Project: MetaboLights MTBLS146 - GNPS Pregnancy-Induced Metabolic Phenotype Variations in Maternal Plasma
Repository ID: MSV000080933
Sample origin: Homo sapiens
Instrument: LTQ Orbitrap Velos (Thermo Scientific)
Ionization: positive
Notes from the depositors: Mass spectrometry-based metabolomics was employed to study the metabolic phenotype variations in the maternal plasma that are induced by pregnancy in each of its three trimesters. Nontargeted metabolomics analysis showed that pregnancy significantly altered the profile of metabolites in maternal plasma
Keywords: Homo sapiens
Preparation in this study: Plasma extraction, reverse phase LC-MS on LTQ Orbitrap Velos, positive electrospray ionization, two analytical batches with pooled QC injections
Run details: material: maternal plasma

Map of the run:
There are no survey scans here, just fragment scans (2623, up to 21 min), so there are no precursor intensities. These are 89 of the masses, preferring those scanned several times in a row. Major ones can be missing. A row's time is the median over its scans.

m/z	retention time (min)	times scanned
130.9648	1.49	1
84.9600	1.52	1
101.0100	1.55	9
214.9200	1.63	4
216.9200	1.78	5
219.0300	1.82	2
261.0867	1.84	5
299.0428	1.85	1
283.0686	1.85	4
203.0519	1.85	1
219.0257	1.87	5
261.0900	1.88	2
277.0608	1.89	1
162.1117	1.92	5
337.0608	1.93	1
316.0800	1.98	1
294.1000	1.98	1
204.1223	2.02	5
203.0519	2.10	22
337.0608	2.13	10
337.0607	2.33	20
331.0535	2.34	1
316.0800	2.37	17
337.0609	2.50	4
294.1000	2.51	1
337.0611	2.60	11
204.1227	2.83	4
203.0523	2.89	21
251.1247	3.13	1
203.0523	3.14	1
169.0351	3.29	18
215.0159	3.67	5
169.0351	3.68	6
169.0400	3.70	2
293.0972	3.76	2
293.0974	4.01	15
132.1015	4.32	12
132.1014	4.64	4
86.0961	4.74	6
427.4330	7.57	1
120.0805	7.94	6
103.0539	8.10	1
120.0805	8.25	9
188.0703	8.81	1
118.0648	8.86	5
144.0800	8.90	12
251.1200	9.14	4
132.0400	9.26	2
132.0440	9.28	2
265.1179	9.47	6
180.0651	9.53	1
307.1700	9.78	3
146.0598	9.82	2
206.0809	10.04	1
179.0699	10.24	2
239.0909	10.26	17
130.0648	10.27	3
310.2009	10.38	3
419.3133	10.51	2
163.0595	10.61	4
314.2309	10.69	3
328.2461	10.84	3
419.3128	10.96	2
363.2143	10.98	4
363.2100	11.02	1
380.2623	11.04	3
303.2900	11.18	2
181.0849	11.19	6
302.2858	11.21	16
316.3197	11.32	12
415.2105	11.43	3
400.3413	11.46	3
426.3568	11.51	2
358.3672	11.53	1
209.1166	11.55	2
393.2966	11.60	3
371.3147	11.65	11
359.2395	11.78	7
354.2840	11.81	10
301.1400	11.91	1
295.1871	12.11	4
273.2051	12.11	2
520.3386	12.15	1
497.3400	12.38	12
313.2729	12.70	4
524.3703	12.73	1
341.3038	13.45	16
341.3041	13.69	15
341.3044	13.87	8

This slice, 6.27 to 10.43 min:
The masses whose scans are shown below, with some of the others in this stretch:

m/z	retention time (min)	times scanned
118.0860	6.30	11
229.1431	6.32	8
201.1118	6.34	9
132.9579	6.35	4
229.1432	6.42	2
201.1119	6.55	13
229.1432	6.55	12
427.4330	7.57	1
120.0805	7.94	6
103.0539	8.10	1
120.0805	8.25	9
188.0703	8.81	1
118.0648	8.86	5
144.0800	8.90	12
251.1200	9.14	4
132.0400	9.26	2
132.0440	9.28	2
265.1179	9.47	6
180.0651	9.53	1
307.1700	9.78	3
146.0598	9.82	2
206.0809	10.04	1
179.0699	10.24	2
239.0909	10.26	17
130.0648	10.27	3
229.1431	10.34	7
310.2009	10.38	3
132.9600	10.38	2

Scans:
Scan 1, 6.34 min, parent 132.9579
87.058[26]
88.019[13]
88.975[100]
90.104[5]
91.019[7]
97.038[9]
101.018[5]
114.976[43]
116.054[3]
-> Reads as inorganic or metal-containing ion. This scan alone may not settle the call.

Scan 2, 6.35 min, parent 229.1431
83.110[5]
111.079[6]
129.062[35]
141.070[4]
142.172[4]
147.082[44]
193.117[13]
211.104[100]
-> Best ion formula, uncertain: C12H21O4+. This scan alone may not settle the call. Much of the strong signal is not assigned to this ion.

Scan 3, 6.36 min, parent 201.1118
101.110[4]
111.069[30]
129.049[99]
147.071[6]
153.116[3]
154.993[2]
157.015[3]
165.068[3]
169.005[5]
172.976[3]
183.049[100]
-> Best ion formula, uncertain: C10H17O4+. This scan alone may not settle the call. Much of the strong signal is not assigned to this ion.

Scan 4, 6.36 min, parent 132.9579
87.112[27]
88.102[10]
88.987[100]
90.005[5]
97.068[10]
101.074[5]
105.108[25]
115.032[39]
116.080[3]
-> Reads as inorganic or metal-containing ion. This scan alone may not settle the call.

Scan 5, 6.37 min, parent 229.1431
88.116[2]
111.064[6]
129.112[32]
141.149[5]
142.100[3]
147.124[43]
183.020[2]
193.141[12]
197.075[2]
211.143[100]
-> Best ion formula, uncertain: C12H21O4+. This scan alone may not settle the call. Much of the strong signal is not assigned to this ion.

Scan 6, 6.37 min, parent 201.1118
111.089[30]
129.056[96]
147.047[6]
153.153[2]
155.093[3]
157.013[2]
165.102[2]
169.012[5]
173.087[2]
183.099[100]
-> Best ion formula, uncertain: C10H17O4+. This scan alone may not settle the call.

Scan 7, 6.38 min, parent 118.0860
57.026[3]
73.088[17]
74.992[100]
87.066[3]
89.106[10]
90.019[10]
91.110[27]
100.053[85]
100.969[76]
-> Best ion formula, uncertain: C5H12NO2+. Much of the strong signal is not assigned to this ion.

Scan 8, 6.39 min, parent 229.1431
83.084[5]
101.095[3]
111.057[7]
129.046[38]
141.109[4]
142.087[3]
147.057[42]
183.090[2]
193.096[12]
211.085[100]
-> Ion formula C12H21O4+; adduct and structure open. This scan alone may not settle the call. Much of the strong signal is not assigned to this ion.

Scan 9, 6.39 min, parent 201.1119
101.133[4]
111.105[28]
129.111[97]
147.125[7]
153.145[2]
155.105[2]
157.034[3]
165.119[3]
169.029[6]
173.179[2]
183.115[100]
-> Best ion formula, uncertain: C10H17O4+. This scan alone may not settle the call. Much of the strong signal is not assigned to this ion.

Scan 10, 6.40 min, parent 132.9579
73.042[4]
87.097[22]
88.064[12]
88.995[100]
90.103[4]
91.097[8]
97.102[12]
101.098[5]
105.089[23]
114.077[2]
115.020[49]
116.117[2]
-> Reads as inorganic or metal-containing ion. This scan alone may not settle the call.

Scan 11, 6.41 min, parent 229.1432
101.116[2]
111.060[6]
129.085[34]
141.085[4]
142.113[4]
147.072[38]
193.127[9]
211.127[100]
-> Best ion formula, uncertain: C12H21O4+. This scan alone may not settle the call. Much of the strong signal is not assigned to this ion.

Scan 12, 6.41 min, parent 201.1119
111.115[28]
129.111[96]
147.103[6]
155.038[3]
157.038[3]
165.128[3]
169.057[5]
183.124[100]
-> Best ion formula, uncertain: C10H17O4+. This scan alone may not settle the call. Much of the strong signal is not assigned to this ion.

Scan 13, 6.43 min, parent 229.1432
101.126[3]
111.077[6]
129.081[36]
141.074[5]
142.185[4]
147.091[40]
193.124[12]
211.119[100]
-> Ion formula C12H21O4+; adduct and structure open. This scan alone may not settle the call. Much of the strong signal is not assigned to this ion.

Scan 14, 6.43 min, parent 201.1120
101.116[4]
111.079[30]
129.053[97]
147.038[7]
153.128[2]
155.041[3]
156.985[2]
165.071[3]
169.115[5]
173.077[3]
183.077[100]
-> Best ion formula, uncertain: C10H17O4+. This scan alone may not settle the call. Much of the strong signal is not assigned to this ion.

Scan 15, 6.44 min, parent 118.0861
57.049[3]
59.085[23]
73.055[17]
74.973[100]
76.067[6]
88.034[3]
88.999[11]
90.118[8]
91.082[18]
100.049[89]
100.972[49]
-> Best ion formula, uncertain: C5H12NO2+. This scan alone may not settle the call. Much of the strong signal is not assigned to this ion.

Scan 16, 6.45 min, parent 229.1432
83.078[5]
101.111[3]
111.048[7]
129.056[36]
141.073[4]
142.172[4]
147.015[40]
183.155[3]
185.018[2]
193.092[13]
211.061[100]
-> Best ion formula, uncertain: C12H21O4+. This scan alone may not settle the call. Much of the strong signal is not assigned to this ion.

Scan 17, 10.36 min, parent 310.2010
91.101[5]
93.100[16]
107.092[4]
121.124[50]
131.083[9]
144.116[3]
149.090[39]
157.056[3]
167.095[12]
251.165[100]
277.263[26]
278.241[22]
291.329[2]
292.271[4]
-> Best ion formula, uncertain: C15H29NNaO4+. This ion alone may not settle the call. Much of the strong signal is not assigned to this ion.

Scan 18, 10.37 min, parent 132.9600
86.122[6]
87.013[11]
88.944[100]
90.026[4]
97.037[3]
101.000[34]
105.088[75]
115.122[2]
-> Reads as inorganic or metal-containing ion. This scan alone may not settle the call.

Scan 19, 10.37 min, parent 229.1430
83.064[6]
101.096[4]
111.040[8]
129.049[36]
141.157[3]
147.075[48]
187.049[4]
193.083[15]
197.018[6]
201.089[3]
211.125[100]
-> Best ion formula, uncertain: C12H21O4+. This scan alone may not settle the call. Much of the strong signal is not assigned to this ion.

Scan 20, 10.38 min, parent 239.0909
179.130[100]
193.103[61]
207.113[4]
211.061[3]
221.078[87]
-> Ion formula C12H15O5+; adduct and structure open. This scan alone may not settle the call. Much of the strong signal is not assigned to this ion.

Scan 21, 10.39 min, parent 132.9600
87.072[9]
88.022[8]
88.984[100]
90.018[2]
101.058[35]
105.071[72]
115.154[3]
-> Reads as inorganic or metal-containing ion. This scan alone may not settle the call.

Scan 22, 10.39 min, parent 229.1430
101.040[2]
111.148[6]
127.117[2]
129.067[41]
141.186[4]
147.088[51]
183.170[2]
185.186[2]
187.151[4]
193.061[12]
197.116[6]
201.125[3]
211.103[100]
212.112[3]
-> Best ion formula, uncertain: C12H21O4+. This scan alone may not settle the call. Much of the strong signal is not assigned to this ion.

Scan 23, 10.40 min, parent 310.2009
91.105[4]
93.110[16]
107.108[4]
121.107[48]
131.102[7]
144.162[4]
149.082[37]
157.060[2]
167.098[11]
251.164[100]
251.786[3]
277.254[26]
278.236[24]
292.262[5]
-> Best ion formula, uncertain: C15H29NNaO4+. This ion alone may not settle the call.
Peaks: 149.082 C6H13O4+ (loss of C9H16NNa)

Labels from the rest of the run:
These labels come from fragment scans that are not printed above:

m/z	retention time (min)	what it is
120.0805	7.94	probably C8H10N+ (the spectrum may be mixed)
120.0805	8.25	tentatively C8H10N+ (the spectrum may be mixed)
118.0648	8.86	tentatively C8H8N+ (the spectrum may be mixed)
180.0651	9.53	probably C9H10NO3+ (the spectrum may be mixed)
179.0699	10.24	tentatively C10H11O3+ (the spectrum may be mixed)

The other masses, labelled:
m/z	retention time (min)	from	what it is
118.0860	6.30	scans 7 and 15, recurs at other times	tentatively C5H12NO2+ (the spectrum may be mixed) (perhaps background, or a peak's tail)
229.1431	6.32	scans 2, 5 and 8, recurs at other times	tentatively C12H21O4+ (the spectrum may be mixed) (perhaps background, or a peak's tail)
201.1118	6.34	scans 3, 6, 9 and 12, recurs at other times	tentatively C10H17O4+ (the spectrum may be mixed) (perhaps background, or a peak's tail)
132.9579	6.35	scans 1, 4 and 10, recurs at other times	probably an inorganic or metal-containing ion (perhaps background, or a peak's tail)
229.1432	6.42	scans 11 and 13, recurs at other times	tentatively C12H21O4+ (the spectrum may be mixed) (perhaps background, or a peak's tail)
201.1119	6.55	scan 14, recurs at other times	tentatively C10H17O4+ (the spectrum may be mixed) (perhaps background, or a peak's tail)
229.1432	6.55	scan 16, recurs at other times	tentatively C12H21O4+ (the spectrum may be mixed) (perhaps background, or a peak's tail)
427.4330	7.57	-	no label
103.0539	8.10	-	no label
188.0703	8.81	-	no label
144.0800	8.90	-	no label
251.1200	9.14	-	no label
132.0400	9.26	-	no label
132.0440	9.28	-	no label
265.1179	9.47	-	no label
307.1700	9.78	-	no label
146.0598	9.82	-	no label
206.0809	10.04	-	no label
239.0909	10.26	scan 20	probably C12H15O5+ (the spectrum may be mixed)
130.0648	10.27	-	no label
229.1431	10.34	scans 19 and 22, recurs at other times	tentatively C12H21O4+ (the spectrum may be mixed) (perhaps background, or a peak's tail)
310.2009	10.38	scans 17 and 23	tentatively C15H29NNaO4+ (the spectrum may be mixed)
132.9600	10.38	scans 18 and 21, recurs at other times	probably an inorganic or metal-containing ion (perhaps background, or a peak's tail)